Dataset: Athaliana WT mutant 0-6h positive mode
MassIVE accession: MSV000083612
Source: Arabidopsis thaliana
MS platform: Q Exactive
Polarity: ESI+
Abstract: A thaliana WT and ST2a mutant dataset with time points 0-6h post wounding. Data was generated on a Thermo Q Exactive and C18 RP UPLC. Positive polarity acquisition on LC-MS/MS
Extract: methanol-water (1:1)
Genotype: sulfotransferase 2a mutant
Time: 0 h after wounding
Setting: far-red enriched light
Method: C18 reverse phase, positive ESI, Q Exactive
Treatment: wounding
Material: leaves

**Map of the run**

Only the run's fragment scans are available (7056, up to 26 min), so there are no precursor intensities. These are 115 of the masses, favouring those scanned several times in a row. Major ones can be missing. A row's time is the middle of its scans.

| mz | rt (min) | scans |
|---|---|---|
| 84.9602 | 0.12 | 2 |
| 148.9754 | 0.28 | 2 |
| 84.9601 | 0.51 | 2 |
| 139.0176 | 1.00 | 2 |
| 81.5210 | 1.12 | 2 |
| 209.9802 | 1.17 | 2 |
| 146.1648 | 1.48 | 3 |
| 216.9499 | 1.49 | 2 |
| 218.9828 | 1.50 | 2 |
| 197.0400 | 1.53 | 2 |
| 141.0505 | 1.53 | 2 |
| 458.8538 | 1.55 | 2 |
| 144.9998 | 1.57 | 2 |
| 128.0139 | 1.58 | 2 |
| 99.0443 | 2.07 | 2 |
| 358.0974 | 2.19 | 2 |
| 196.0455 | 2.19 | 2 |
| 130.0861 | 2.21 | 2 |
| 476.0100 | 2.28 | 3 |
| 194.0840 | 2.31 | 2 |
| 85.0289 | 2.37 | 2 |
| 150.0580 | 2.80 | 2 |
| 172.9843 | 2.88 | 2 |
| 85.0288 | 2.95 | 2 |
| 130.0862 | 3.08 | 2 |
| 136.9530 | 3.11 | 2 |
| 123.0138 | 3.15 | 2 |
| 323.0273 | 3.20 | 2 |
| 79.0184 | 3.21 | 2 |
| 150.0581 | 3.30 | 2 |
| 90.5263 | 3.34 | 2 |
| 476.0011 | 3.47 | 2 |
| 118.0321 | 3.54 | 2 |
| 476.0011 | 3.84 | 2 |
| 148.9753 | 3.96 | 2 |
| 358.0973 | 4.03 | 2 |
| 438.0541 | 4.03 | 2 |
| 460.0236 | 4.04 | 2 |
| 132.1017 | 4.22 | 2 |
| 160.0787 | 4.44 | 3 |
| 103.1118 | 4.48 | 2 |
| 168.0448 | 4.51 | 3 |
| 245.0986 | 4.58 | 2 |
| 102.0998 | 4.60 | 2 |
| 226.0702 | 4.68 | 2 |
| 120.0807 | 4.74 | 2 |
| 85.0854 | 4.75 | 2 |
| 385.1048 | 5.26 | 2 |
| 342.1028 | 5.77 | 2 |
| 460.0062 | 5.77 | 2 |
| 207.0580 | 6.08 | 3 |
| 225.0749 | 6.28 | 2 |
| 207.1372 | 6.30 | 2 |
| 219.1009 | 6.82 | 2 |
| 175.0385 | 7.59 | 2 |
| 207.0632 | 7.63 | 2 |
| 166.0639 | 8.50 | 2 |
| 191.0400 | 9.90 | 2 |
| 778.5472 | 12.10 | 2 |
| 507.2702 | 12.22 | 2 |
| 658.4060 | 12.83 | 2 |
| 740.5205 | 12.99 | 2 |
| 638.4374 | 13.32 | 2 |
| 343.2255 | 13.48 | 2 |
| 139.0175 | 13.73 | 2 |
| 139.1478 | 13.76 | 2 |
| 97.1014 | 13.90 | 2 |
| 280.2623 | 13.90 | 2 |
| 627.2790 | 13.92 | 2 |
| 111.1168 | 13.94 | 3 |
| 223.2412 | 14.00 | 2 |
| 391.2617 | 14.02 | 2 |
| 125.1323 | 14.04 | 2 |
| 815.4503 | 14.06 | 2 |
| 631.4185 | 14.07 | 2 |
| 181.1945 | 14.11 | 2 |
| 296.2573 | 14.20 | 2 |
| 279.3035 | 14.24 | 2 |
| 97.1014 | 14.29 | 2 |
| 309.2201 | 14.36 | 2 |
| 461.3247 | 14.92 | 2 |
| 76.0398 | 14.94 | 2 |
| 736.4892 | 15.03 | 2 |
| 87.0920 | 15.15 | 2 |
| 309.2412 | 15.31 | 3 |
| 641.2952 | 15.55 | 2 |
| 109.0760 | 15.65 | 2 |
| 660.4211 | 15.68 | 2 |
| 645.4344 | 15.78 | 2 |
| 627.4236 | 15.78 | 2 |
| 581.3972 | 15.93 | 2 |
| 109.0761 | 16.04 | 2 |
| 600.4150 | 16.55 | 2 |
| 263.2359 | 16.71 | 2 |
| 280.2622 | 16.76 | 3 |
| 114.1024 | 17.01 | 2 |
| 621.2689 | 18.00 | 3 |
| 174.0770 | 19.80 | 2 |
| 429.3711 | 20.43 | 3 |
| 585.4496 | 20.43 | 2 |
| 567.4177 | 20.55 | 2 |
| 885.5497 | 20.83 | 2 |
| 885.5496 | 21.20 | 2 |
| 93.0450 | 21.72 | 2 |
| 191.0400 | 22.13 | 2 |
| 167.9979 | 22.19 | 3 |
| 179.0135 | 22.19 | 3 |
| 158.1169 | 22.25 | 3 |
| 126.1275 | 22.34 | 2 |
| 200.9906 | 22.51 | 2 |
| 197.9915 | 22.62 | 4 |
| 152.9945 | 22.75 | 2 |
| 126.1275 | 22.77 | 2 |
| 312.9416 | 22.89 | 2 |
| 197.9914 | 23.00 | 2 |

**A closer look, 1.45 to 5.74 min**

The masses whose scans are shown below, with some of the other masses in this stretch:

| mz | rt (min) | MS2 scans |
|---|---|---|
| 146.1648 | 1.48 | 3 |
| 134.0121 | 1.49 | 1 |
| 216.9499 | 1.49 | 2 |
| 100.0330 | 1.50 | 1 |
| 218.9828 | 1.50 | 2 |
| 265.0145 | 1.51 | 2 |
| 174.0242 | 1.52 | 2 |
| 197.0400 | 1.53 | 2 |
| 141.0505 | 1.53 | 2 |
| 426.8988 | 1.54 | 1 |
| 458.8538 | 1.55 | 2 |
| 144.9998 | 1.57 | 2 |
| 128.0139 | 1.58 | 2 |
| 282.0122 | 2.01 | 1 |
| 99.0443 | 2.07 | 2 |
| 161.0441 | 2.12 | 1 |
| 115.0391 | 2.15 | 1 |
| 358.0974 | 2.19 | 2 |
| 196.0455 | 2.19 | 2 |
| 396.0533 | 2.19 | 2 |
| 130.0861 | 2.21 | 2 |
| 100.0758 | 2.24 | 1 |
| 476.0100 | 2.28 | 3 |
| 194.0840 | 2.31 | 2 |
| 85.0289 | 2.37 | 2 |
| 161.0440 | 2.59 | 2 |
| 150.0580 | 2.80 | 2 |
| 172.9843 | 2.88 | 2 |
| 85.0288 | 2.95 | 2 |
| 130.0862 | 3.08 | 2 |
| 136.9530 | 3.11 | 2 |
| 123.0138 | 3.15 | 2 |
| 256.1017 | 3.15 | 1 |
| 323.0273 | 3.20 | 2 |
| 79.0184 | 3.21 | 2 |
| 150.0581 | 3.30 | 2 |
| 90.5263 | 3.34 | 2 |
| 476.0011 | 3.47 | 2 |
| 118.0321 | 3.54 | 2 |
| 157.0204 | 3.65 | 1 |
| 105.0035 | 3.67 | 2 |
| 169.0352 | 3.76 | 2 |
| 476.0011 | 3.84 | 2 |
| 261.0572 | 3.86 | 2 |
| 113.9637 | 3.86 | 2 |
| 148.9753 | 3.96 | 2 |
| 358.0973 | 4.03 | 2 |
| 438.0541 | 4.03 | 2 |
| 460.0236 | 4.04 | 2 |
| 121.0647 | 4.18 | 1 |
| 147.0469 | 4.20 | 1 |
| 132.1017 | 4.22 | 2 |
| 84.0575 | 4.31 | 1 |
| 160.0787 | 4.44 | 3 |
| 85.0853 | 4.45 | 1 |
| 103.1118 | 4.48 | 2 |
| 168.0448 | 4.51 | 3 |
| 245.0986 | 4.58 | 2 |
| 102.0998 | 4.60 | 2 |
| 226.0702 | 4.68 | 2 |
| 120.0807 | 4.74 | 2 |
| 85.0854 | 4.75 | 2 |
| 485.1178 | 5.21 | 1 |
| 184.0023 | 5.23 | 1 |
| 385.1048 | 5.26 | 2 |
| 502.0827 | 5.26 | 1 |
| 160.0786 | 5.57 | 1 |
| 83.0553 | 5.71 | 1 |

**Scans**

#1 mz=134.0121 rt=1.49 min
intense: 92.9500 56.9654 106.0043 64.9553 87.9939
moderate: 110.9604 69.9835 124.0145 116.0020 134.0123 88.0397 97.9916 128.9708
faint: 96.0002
Likely calcium adduct ion: CaC3H7N2Na+.

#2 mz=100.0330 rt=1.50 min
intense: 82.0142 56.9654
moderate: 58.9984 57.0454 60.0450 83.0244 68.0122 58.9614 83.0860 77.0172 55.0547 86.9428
Small ions: 55.0547 C4H7+. No formula scored well. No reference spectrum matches.

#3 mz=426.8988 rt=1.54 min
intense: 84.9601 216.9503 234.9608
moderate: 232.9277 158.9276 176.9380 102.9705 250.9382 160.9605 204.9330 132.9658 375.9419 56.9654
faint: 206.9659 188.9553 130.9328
Reads as inorganic or metal-containing ion.

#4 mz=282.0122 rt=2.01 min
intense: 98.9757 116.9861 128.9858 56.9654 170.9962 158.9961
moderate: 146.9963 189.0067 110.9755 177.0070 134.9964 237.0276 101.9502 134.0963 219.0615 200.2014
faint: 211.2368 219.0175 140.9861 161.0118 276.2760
Likely calcium adduct ion: CaC6H12NO9+.

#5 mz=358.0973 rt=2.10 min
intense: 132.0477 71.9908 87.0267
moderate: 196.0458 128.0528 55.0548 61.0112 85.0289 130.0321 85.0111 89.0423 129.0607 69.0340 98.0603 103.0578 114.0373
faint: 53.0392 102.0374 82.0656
[M+H]+ of C12H23NO7S2; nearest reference CS(=O)CCCCC(=NO)SC1OC(CO)C(O)C(O)C1O, or a close isomer.

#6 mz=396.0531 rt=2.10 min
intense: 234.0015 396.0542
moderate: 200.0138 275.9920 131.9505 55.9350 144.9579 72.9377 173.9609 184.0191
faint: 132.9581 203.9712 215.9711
Comes out with scan 5, and the two masses fit one molecule, C12H23NO7S2, as [M+H]+ there and [M+K]+ here. So this ion is probably C12H23KNO7S2+.

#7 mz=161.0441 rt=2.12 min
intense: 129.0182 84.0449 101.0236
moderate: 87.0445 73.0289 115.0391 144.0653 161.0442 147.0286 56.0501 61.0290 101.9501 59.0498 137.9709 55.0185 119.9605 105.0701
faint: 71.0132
Mass differences fit CH4O to 129.0182, CH2O2 to 115.0391, C2H4O2 to 101.0236, C2H2O3 to 87.0445. Assigned product ions: 129.0182 C5H5O4+, 101.0236 C4H5O3+, 87.0445 C4H7O2+. Likely formula C6H8O5 ([M+H]+, ion C6H9O5+).
Candidates for C6H8O5 [M+H]+, with the chance of each: 2-hydroxy-3,4-dimethoxy-2H-furan-5-one, COC1=C(OC)C(O)OC1=O 8%; COC1=C(O)C(=O)OC1OC (in silico) 5%; none of these 87%

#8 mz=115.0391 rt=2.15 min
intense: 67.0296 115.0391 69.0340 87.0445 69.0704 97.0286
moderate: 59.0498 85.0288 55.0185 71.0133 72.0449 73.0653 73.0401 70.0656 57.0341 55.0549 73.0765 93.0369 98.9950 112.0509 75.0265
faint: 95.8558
Mass differences fit H2O to 97.0286, CO to 87.0445, CH2O to 85.0288, CH2O2 to 69.0340. Likely formula C5H6O3 ([M+H]+, ion C5H7O3+).
Candidates for C5H6O3 [M+H]+, with the chance of each: CC1=C(O)C(=O)CO1 7%; 2-oxopentanedial, O=CCCC(=O)C=O 3%; none of these 90%

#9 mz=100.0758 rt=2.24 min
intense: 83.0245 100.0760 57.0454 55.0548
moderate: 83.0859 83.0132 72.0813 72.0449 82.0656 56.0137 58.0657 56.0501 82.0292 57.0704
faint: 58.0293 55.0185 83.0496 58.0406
Mass differences fit CO to 72.0813, C2H4 to 72.0449, CH3NO to 55.0548. Fragments: 82.0656 C5H8N+, 72.0813 C4H10N+, 72.0449 C3H6NO+, 55.0548 C4H7+. Best ion formula, uncertain: C5H10NO+.

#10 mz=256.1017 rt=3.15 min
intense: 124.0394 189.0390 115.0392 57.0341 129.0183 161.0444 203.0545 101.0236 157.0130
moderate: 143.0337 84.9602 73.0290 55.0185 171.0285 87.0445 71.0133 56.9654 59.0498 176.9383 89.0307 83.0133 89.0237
Peaks explained: 203.0545 C8H11O6+, 189.0390 C7H9O6+, 161.0444 C6H9O5+, 129.0183 C5H5O4+, 115.0392 C5H7O3+, 57.0341 C3H5O+. Composition C8H18NO8+; not identified further.

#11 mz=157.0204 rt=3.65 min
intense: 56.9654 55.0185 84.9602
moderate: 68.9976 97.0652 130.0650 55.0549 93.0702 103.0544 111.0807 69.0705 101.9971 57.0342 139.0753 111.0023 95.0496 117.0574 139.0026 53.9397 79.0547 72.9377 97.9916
Small ions: 95.0496 C6H7O+, 79.0547 C6H7+. No formula scored well. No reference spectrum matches.

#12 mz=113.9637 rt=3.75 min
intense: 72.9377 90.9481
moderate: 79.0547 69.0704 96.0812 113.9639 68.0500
Likely iron adduct ion: FeC2H4NO+.

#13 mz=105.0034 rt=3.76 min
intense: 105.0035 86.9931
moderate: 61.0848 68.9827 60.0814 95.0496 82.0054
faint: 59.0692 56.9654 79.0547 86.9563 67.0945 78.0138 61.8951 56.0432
Mass differences fit H2O to 86.9931, 2 H2O to 68.9827. No formula scored well. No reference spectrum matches.

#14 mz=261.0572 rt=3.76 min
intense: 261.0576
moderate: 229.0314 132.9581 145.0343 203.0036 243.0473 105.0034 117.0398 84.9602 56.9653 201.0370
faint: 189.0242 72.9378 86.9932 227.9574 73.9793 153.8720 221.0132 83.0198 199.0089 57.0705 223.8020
Mass differences fit H2O to 243.0473, CH4O to 229.0314, C2H4O2 to 201.0370. Likely formula C8H14O8 ([M+Na]+, ion C8H14NaO8+).

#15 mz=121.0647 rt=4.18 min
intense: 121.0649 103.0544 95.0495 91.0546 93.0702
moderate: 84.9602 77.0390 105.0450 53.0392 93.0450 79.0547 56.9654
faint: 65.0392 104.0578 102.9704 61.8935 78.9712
Fragment formulas: 103.0544 C8H7+, 95.0495 C6H7O+, 93.0702 C7H9+, 91.0546 C7H7+, 77.0390 C6H5+, 53.0392 C4H5+. Composition C8H9O+; not identified further.

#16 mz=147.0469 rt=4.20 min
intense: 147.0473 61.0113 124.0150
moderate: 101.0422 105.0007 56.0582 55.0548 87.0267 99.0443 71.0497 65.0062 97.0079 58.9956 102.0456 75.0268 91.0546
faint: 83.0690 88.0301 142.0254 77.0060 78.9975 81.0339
Composition C6H11O2S+; not identified further.

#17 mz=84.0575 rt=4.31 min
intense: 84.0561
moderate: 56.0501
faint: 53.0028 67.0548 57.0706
Likely formula C3H5N3 ([M+H]+, ion C3H6N3+).

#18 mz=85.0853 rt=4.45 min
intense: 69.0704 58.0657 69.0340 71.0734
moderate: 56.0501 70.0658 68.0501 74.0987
No formula scored well. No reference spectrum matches.

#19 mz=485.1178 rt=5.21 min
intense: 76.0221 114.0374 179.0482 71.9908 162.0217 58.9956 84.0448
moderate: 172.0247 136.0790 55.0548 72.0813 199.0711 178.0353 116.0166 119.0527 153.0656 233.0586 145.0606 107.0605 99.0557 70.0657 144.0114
Likely formula C16H28N4O7S3 ([M+H]+, ion C16H29N4O7S3+). Class: Carboxylic acids and derivatives.
Candidates for C16H28N4O7S3 [M+H]+, with the chance of each: Sulforaphane-glutathione, C[S+]([O-])CCCCN=C(S)SCC(NC(=O)CCC(N)C(=O)O)C(=O)NCC(=O)O 58%; none of these 42%

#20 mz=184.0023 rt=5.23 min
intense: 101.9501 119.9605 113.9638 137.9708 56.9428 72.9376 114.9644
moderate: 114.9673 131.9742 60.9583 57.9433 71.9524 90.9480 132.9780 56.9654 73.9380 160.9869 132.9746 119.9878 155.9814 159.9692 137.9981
Reads as inorganic or metal-containing ion.

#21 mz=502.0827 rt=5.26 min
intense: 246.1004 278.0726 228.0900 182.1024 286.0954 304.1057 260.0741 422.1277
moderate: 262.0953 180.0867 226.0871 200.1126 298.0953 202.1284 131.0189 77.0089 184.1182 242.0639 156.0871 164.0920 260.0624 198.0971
Mass differences fit SO3 to 422.1277. No formula scored well. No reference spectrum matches.

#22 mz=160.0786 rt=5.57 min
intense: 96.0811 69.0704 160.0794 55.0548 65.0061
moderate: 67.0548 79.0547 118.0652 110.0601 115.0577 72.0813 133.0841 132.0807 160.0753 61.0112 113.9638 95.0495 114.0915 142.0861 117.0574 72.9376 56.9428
Composition C7H14NOS+; not identified further.

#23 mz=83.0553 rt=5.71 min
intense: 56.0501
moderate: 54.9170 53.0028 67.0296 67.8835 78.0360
No formula scored well. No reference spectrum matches.

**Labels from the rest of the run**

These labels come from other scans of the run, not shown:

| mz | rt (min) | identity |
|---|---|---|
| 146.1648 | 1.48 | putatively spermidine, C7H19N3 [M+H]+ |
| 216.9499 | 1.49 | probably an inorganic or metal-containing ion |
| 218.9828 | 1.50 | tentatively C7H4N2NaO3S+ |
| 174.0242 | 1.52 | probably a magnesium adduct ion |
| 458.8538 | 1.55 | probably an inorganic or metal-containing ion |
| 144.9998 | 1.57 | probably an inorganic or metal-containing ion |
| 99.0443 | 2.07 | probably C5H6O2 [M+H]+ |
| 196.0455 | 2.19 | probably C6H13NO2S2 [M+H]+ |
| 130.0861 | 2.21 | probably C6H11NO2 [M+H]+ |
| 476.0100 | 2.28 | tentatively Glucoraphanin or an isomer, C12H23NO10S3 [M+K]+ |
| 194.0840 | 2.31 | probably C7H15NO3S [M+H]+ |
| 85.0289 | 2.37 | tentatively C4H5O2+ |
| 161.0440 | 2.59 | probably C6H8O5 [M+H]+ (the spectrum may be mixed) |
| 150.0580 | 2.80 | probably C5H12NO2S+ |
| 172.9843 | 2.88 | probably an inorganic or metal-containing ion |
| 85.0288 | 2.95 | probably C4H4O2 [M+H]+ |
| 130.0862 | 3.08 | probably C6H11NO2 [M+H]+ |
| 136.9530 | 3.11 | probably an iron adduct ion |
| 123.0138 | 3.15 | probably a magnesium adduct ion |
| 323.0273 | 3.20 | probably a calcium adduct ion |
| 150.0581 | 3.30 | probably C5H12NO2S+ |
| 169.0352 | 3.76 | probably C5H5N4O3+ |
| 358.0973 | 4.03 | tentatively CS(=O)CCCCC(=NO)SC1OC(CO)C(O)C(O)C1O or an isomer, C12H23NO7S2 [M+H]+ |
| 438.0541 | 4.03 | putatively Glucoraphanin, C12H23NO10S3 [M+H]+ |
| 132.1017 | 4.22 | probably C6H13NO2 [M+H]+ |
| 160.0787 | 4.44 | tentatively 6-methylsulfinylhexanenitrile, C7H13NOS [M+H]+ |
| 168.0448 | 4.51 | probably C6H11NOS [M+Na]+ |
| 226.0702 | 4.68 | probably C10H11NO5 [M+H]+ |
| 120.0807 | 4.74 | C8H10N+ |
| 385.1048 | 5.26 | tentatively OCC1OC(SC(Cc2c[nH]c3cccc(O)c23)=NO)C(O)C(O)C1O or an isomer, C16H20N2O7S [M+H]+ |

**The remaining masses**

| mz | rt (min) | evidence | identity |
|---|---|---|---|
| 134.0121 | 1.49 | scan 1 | probably a calcium adduct ion |
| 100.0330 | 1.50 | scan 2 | unassigned |
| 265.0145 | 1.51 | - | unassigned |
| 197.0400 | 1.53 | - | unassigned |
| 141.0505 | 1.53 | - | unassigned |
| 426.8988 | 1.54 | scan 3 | probably an inorganic or metal-containing ion |
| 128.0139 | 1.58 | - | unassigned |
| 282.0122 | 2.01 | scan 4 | probably a calcium adduct ion |
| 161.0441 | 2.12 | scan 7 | probably C6H8O5 [M+H]+ |
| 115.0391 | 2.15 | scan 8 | probably C5H6O3 [M+H]+ |
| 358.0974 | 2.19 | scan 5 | tentatively CS(=O)CCCCC(=NO)SC1OC(CO)C(O)C(O)C1O or an isomer, C12H23NO7S2 [M+H]+ |
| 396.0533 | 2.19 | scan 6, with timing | probably [M+K]+ of the molecule that gives 358.0974 (tentatively CS(=O)CCCCC(=NO)SC1OC(CO)C(O)C(O)C1O or an isomer) |
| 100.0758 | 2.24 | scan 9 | tentatively C5H10NO+ |
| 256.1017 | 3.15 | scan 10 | C8H18NO8+ |
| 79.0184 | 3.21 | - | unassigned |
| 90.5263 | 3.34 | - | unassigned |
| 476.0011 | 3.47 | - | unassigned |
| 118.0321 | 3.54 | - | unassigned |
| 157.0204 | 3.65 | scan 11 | unassigned |
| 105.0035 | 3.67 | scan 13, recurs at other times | unassigned (perhaps background, or a peak's tail) |
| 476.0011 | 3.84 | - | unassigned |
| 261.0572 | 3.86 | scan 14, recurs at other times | probably C8H14O8 [M+Na]+ (perhaps background, or a peak's tail) |
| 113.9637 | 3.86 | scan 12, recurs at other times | probably an iron adduct ion (perhaps background, or a peak's tail) |
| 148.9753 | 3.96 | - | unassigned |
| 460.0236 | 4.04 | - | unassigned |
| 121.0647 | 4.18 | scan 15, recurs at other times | C8H9O+ (perhaps background, or a peak's tail) |
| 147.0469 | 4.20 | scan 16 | C6H11O2S+ |
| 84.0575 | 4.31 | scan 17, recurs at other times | probably C3H5N3 [M+H]+ (perhaps background, or a peak's tail) |
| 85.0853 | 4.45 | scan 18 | unassigned |
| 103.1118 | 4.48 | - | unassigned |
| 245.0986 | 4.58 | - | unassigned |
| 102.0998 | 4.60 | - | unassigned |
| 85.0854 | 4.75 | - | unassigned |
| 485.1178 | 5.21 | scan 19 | probably C16H28N4O7S3 [M+H]+ |
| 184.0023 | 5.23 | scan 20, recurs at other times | probably an inorganic or metal-containing ion (perhaps background, or a peak's tail) |
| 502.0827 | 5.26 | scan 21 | unassigned |
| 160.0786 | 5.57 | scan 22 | C7H14NOS+ |
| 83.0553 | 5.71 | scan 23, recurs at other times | unassigned (perhaps background, or a peak's tail) |

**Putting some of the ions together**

- At 2.19 min, 2 masses probably come from one molecule, tentatively CS(=O)CCCCC(=NO)SC1OC(CO)C(O)C(O)C1O or an isomer (C12H23NO7S2): 358.0974 [M+H]+ and 396.0533 [M+K]+.